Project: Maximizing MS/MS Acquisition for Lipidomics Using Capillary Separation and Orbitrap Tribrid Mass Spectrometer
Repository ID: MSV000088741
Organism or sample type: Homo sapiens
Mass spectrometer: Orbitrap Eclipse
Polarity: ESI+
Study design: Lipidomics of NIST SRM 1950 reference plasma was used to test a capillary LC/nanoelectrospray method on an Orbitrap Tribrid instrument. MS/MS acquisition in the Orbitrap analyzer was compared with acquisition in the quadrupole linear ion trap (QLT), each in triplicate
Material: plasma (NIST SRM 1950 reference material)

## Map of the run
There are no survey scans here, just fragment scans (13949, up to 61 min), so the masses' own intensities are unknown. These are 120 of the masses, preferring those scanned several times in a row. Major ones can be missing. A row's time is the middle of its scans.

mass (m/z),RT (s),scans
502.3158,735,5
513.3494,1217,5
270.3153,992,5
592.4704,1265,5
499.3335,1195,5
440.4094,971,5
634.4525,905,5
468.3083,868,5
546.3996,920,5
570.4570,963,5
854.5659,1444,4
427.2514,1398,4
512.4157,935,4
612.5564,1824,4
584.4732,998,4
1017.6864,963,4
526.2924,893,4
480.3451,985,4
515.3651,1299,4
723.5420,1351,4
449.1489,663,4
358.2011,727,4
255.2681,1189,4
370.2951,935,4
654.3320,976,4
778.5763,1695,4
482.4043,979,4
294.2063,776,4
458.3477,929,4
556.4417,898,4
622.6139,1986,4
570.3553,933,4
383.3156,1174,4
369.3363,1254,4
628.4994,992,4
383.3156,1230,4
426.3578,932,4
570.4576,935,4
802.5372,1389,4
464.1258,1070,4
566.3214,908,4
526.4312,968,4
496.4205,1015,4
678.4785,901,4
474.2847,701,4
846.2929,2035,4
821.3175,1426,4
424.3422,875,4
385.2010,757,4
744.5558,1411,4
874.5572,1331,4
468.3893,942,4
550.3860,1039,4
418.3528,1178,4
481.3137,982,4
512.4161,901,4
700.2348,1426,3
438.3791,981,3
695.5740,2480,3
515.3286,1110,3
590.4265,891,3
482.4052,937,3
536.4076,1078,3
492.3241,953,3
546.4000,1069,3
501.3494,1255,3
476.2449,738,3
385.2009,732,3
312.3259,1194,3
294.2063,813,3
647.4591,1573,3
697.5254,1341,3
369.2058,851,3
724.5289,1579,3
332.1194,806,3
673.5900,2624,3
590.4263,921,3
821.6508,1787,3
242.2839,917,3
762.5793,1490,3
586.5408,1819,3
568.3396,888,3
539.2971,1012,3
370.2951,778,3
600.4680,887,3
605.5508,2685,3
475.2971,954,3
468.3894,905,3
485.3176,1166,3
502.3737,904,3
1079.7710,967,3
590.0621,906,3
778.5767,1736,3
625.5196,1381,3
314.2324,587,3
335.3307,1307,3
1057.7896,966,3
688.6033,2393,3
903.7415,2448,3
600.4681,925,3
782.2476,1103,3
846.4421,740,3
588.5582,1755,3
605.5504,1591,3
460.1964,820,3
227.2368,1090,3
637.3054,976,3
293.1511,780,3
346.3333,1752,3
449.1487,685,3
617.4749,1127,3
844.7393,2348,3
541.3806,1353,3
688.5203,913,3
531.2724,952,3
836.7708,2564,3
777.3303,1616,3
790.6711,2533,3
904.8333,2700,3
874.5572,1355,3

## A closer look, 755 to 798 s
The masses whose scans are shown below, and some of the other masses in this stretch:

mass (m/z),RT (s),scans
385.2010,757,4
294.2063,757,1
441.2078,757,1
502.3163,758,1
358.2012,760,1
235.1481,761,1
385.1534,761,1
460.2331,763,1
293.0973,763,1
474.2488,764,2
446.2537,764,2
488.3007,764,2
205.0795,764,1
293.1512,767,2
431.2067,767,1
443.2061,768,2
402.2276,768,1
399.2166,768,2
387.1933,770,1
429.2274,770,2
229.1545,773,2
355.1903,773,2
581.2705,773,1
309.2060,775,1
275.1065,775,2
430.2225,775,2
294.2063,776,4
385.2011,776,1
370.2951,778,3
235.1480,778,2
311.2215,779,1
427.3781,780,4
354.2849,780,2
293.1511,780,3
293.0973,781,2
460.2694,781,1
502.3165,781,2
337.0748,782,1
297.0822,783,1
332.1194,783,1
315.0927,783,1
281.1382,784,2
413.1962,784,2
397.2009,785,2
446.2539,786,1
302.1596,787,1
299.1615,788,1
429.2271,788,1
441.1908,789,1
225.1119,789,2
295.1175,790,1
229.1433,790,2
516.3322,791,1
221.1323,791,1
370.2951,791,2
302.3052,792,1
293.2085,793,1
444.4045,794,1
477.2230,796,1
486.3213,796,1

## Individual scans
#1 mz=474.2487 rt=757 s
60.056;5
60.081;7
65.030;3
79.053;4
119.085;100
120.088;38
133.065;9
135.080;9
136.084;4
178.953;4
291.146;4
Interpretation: By mass alone: 135.080 C9H11O+, 119.085 C9H11+, 60.081 C3H10N+.

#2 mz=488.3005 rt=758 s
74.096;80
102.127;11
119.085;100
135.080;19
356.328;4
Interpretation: Tentative composition C28H42NO6+. Confidence 0.75.
Peak assignments: 74.096: C4H12N+; 102.127: C6H16N+; 119.085: C9H11+; 135.080: C9H11O+

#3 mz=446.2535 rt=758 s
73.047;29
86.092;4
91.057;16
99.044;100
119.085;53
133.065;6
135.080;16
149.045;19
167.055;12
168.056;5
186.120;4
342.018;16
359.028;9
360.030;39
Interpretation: C25H36NO6+; most likely C25H32O6 as [M+NH4]+. No structure assigned. A better scan would help confirm this. Confidence 0.83.
Peak assignments: 99.044: C5H7O2+; 119.085: C9H11+; 133.065: C9H9O+; 135.080: C9H11O+; 149.045: C5H9O5+; 167.055: C5H11O6+
Possible structures for C25H32O6 [M+NH4]+ (probability): Cc1ccc(C2OC(C(O)CO)C3OC(c4ccc(C)c(C)c4)OC(C)C3O2)cc1C (0.12); Cc1ccc(C2OC3COC(c4ccc(C(C)C)cc4)OC3C(C(O)CO)O2)cc1C (0.08); Cc1ccc(C2OCC3OC(c4ccc(C(C)C)cc4)OC(C(O)CO)C3O2)cc1C (0.05); something else (0.75)

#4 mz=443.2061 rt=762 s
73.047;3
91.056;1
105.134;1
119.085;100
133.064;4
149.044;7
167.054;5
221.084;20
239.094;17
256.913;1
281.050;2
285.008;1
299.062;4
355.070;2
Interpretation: Tentative composition C25H31O7+. Another ion of the same compound would help confirm this. Confidence 0.71.
Peak assignments: 119.085: C9H11+; 149.044: C5H9O5+; 167.054: C5H11O6+

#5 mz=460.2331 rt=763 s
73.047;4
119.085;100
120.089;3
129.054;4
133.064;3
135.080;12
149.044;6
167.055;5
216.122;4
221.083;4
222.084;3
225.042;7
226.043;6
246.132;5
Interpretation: Tentative composition C25H34NO7+. Confidence 0.77.
Peak assignments: 119.085: C9H11+; 135.080: C9H11O+; 149.044: C5H9O5+; 167.055: C5H11O6+; 216.122: C10H18NO4+; 246.132: C11H20NO5+

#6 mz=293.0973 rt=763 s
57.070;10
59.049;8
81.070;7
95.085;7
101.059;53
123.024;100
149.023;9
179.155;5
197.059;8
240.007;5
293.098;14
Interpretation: C19H14FO2+; most likely C19H13FO2 as [M+H]+. No structure assigned. Confidence 0.97. Likely class: Benzene and substituted derivatives.
Peak assignments: 59.049: C3H7O+; 197.059: C13H9O2+; 293.098: C19H14FO2+ precursor
Possible structures for C19H13FO2 [M+H]+ (probability): (2-fluorophenyl)-(4-phenoxyphenyl)methanone, O=C(c1ccc(Oc2ccccc2)cc1)c1ccccc1F (0.13); (4-fluorophenyl)-(4-phenoxyphenyl)methanone, O=C(c1ccc(F)cc1)c1ccc(Oc2ccccc2)cc1 (0.05); something else (0.82)

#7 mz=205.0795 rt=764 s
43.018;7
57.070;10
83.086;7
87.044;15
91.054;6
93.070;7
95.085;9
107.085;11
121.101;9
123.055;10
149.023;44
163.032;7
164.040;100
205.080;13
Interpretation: C11H13N2S+; most likely C11H12N2S as [M+H]+. No structure assigned. Confidence 0.70.
Peak assignments: 57.070: C4H9+; 91.054: C7H7+; 93.070: C7H9+; 95.085: C7H11+; 107.085: C8H11+; 163.032: C8H7N2S+; 164.040: C8H8N2S+•; 205.080: C11H13N2S+ precursor

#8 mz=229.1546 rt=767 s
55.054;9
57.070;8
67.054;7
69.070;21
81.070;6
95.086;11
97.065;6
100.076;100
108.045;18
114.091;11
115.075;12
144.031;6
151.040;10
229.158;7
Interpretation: Tentative composition C11H21N2O3+. Confidence 0.81.
Peak assignments: 55.054: C4H7+; 57.070: C4H9+; 67.054: C5H7+; 69.070: C5H9+; 81.070: C6H9+; 95.086: C7H11+; 97.065: C6H9O+; 100.076: C5H10NO+; 108.045: C6H6NO+; 114.091: C6H12NO+; 115.075: C6H11O2+

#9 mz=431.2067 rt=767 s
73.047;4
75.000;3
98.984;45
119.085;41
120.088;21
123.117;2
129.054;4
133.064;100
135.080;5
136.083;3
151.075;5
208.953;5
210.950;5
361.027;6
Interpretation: Tentative composition C24H31O7+. Confidence 0.86.
Peak assignments: 119.085: C9H11+; 133.064: C9H9O+; 135.080: C9H11O+; 151.075: C9H11O2+

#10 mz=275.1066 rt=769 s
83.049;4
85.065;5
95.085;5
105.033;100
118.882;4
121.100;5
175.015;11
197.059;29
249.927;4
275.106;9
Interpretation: The ion is C19H15O2+. Confidence 0.99. Likely class: Benzene and substituted derivatives.
Peak assignments: 83.049: C5H7O+; 105.033: C7H5O+; 197.059: C13H9O2+; 275.106: C19H15O2+ precursor

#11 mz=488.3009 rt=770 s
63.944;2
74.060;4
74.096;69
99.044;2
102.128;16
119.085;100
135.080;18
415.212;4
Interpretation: Tentative composition C28H42NO6+. A better scan would help confirm this. Confidence 0.73.
Peak assignments: 74.060: C3H8NO+; 74.096: C4H12N+; 102.128: C6H16N+; 119.085: C9H11+; 135.080: C9H11O+

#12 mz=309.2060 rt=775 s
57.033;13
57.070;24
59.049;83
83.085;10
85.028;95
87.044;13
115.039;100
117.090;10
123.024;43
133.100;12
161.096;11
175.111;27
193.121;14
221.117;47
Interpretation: The ion is C18H29O4+. Confidence 0.94.
Peak assignments: 57.033: C3H5O+; 57.070: C4H9+; 59.049: C3H7O+; 83.085: C6H11+; 85.028: C4H5O2+; 87.044: C4H7O2+; 115.039: C5H7O3+; 117.090: C6H13O2+; 133.100: C10H13+; 161.096: C11H13O+; 175.111: C12H15O+; 193.121: C12H17O2+; 221.117: C13H17O3+

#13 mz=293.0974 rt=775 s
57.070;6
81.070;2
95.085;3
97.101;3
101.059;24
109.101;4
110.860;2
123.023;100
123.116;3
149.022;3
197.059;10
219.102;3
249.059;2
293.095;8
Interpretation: C19H14FO2+; most likely C19H13FO2 as [M+H]+. No structure assigned. Confidence 0.97. Likely class: Benzene and substituted derivatives.
Peak assignments: 197.059: C13H9O2+; 293.095: C19H14FO2+ precursor
Possible structures for C19H13FO2 [M+H]+ (probability): (2-fluorophenyl)-(4-phenoxyphenyl)methanone, O=C(c1ccc(Oc2ccccc2)cc1)c1ccccc1F (0.13); (4-fluorophenyl)-(4-phenoxyphenyl)methanone, O=C(c1ccc(F)cc1)c1ccc(Oc2ccccc2)cc1 (0.05); something else (0.82)

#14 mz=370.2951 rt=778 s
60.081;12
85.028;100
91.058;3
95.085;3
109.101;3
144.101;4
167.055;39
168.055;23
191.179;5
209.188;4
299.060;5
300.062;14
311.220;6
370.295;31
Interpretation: Fragments are those of a acylcarnitine. Mass fits CAR 14:1, C21H39NO4, as [M+H]+. The chain is known only by its carbons and double bonds.
Peak assignments: 60.081: C3H10N+; 85.028: C4H5O2+; 144.101: C7H14NO2+; 191.179: C14H23+; 311.220: C18H31O4+; 370.295: C21H40NO4+ precursor

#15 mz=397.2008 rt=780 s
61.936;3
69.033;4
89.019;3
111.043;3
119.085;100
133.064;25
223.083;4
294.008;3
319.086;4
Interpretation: The ion is C24H29O5+. Confidence 0.96.
Peak assignments: 69.033: C4H5O+; 119.085: C9H11+; 133.064: C9H9O+
Possible structures for C24H30O6 [M+H-H2O]+ (probability): Dimethyldibenzylidene sorbitol, Cc1ccc(C2OC3COC(c4ccc(C)c(C)c4)OC3C(C(O)CO)O2)cc1C (0.21); Cc1ccc(C)c(C2OC3COC(c4cc(C)ccc4C)OC3C(C(O)CO)O2)c1 (0.07); something else (0.72)

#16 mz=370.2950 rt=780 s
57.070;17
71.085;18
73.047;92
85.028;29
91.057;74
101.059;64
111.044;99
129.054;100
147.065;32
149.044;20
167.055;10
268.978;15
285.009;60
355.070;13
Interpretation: C21H40NO4+; most likely C21H36O4 as [M+NH4]+. No structure assigned. Confidence 0.96. Likely class: Fatty Acyls.
Peak assignments: 57.070: C4H9+; 71.085: C5H11+; 85.028: C4H5O2+; 101.059: C5H9O2+; 111.044: C6H7O2+; 129.054: C6H9O3+; 147.065: C6H11O4+

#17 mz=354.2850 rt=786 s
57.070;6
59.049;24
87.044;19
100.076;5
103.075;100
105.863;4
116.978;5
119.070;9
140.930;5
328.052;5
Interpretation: C17H40NO6+; most likely C17H36O6 as [M+NH4]+. No structure assigned. Confidence 0.93. Likely class: Organooxygen compounds.
Peak assignments: 57.070: C4H9+; 59.049: C3H7O+; 87.044: C4H7O2+; 103.075: C5H11O2+; 119.070: C5H11O3+
Possible structures for C17H36O6 [M+NH4]+ (probability): CCCCOCCOCCOCOCCOCCOCCCC (0.38); something else (0.62)

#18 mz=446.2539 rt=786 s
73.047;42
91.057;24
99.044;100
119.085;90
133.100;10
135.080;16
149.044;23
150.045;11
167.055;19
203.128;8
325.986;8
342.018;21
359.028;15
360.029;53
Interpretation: By mass alone: 149.044 C5H9O5+, 135.080 C9H11O+, 133.100 C10H13+, 119.085 C9H11+, 99.044 C5H7O2+.

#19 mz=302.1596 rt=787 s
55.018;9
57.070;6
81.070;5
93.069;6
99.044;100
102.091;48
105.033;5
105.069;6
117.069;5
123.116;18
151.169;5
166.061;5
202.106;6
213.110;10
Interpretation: The ion is C14H24NO6+. Confidence 0.94.
Peak assignments: 55.018: C3H3O+; 57.070: C4H9+; 81.070: C6H9+; 93.069: C7H9+; 99.044: C5H7O2+; 102.091: C5H12NO+; 105.033: C7H5O+; 105.069: C8H9+; 117.069: C9H9+; 123.116: C9H15+; 202.106: C9H16NO4+

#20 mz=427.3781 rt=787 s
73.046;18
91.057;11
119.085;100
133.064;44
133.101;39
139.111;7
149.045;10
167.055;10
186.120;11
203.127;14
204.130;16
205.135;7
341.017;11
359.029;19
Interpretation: C26H51O4+; most likely C26H50O4 as [M+H]+. No structure assigned. Confidence 0.93. Likely class: Fatty Acyls.
Peak assignments: 119.085: C9H11+; 133.064: C9H9O+; 133.101: C10H13+; 139.111: C9H15O+; 203.127: C10H19O4+
Possible structures for C26H50O4 [M+H]+ (probability): Dioctyl sebacate, CCCCCCCCOC(=O)CCCCCCCCC(=O)OCCCCCCCC (0.15); bis (2ethylhexyl) sebacate, CCCCC(CC)COC(=O)CCCCCCCCC(=O)OCC(CC)CCCC (0.07); something else (0.78)

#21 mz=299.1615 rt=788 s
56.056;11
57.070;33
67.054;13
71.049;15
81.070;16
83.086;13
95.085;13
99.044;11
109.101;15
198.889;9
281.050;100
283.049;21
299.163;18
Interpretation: Likely siloxane background ion. Confidence 0.95.

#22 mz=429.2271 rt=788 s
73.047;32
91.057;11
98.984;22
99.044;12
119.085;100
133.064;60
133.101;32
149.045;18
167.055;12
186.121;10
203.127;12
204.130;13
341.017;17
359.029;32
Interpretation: By mass alone: 133.101 C10H13+, 119.085 C9H11+, 99.044 C5H7O2+.

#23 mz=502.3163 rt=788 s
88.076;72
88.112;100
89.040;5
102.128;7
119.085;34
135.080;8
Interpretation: Level 4: C29H44NO6+.
Peak assignments: 119.085: C9H11+; 135.080: C9H11O+

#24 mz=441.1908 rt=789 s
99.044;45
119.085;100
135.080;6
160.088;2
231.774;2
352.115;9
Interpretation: Formula only (level 4): C25H28O7, [M+H]+.
Peak assignments: 99.044: C5H7O2+; 119.085: C9H11+; 135.080: C9H11O+

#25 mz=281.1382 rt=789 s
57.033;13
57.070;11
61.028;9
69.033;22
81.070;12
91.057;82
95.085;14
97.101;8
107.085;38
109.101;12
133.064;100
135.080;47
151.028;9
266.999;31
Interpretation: C15H21O5+; most likely C15H20O5 as [M+H]+. No structure assigned. Confidence 0.87.
Peak assignments: 57.033: C3H5O+; 57.070: C4H9+; 61.028: C2H5O2+; 69.033: C4H5O+; 81.070: C6H9+; 95.085: C7H11+; 97.101: C7H13+; 107.085: C8H11+; 109.101: C8H13+; 133.064: C9H9O+; 135.080: C9H11O+
Possible structures for C15H20O5 [M+H]+ (probability): CC=Cc1ccc(OC2OC(C)C(O)C(O)C2O)cc1 (in silico) (0.08); Cc1ccc2c(c1)COC21OC(CCO)CC(O)C1O (0.03); something else (0.89)

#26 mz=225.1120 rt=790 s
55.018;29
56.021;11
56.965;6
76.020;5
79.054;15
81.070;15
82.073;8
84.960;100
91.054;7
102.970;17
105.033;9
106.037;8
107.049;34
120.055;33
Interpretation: The ion is C12H17O4+. A better scan would help confirm this. Much of the strong signal is not assigned to this ion.

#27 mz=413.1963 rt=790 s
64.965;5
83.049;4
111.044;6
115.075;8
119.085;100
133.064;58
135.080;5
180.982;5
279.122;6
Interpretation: The ion is C24H29O6+. Confidence 0.99.
Peak assignments: 83.049: C5H7O+; 111.044: C6H7O2+; 115.075: C6H11O2+; 119.085: C9H11+; 133.064: C9H9O+; 135.080: C9H11O+; 279.122: C15H19O5+

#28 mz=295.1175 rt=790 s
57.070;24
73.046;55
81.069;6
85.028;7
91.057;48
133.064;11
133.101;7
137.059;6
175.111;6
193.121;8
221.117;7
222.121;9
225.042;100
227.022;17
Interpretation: Likely siloxane background ion. Confidence 0.95.

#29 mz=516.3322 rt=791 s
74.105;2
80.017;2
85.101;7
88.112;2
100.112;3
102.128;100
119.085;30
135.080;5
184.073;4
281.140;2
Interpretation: Tentative formulas, best first: C30H46NO6+, score 0.87. Assuming C30H46NO6+: fragment formulas: 135.080 C9H11O+, 119.085 C9H11+, 102.128 C6H16N+, 85.101 C6H13+.

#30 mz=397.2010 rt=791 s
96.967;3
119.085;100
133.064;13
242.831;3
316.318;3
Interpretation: Tentative composition C24H29O5+. Confidence 0.88.
Peak assignments: 119.085: C9H11+; 133.064: C9H9O+

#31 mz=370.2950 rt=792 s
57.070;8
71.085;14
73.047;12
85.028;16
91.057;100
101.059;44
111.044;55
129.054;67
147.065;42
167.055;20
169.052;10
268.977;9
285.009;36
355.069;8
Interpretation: C21H40NO4+; most likely C21H36O4 as [M+NH4]+. No structure assigned. Confidence 0.94. Likely class: Fatty Acyls.
Peak assignments: 57.070: C4H9+; 71.085: C5H11+; 85.028: C4H5O2+; 101.059: C5H9O2+; 111.044: C6H7O2+; 129.054: C6H9O3+; 147.065: C6H11O4+

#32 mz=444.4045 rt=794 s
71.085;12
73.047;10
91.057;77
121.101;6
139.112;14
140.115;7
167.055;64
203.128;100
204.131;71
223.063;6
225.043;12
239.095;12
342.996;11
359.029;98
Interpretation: Tentatively bis (2ethylhexyl) sebacate, CCCCC(CC)COC(=O)CCCCCCCCC(=O)OCC(CC)CCCC or a related isomer (C26H50O4, [M+NH4]+). Much of the strong signal is not assigned to this ion.

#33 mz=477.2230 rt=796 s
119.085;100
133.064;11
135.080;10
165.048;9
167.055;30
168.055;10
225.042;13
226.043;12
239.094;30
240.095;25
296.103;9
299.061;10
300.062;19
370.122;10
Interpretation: By mass alone: 135.080 C9H11O+, 119.085 C9H11+.

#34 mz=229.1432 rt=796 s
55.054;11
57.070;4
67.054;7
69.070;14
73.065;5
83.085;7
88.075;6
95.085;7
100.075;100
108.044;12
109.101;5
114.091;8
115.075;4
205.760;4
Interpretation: Tentative composition C12H21O4+. Another ion of the same compound would help confirm this. Much of the strong signal is not assigned to this ion.

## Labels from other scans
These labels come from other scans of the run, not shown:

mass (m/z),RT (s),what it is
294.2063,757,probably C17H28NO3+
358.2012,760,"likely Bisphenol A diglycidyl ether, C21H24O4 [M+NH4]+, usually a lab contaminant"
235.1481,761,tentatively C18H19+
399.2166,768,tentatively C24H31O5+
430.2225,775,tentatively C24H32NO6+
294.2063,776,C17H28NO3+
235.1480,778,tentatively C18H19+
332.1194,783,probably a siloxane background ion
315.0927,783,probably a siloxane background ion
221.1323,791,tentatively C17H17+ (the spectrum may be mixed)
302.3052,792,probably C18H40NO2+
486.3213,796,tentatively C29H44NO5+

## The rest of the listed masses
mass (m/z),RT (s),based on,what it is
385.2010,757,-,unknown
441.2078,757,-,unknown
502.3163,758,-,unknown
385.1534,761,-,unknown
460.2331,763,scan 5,tentatively C25H34NO7+
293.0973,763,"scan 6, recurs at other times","probably C19H13FO2 [M+H]+ (perhaps background, or a peak's tail)"
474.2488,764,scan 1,unknown
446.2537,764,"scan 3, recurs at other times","probably C25H32O6 [M+NH4]+ (perhaps background, or a peak's tail)"
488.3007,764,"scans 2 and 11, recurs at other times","tentatively C28H42NO6+ (perhaps background, or a peak's tail)"
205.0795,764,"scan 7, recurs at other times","probably C11H12N2S [M+H]+ (perhaps background, or a peak's tail)"
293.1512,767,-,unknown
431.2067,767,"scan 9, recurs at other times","tentatively C24H31O7+ (perhaps background, or a peak's tail)"
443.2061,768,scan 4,tentatively C25H31O7+
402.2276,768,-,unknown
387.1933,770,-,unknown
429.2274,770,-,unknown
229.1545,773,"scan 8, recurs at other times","tentatively C11H21N2O3+ (perhaps background, or a peak's tail)"
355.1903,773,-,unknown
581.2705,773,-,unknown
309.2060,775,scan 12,C18H29O4+
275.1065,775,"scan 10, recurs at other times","C19H15O2+ (perhaps background, or a peak's tail)"
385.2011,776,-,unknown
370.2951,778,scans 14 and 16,"CAR 14:1, C21H39NO4 [M+H]+"
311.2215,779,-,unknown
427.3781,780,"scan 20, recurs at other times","probably C26H50O4 [M+H]+ (perhaps background, or a peak's tail)"
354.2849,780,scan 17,probably C17H36O6 [M+NH4]+
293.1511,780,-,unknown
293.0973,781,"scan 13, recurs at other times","probably C19H13FO2 [M+H]+ (perhaps background, or a peak's tail)"
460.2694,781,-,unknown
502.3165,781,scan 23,C29H44NO6+
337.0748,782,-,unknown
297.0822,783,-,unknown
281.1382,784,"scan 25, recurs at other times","probably C15H20O5 [M+H]+ (perhaps background, or a peak's tail)"
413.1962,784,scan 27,C24H29O6+
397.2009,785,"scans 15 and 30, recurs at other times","C24H29O5+ (perhaps background, or a peak's tail)"
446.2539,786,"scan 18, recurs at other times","unknown (perhaps background, or a peak's tail)"
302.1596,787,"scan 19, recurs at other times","C14H24NO6+ (perhaps background, or a peak's tail)"
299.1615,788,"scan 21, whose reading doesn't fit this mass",unknown
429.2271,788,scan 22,unknown
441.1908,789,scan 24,probably C25H28O7 [M+H]+
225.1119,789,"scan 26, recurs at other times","probably C12H17O4+ (the spectrum may be mixed) (perhaps background, or a peak's tail)"
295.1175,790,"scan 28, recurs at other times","probably a siloxane background ion (perhaps background, or a peak's tail)"
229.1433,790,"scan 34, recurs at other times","tentatively C12H21O4+ (the spectrum may be mixed) (perhaps background, or a peak's tail)"
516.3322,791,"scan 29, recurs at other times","unknown (perhaps background, or a peak's tail)"
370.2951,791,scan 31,probably C21H36O4 [M+NH4]+
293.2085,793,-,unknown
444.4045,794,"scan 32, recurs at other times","tentatively bis (2ethylhexyl) sebacate or an isomer, C26H50O4 [M+NH4]+ (the spectrum may be mixed), usually a lab contaminant (perhaps background, or a peak's tail)"
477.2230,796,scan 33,unknown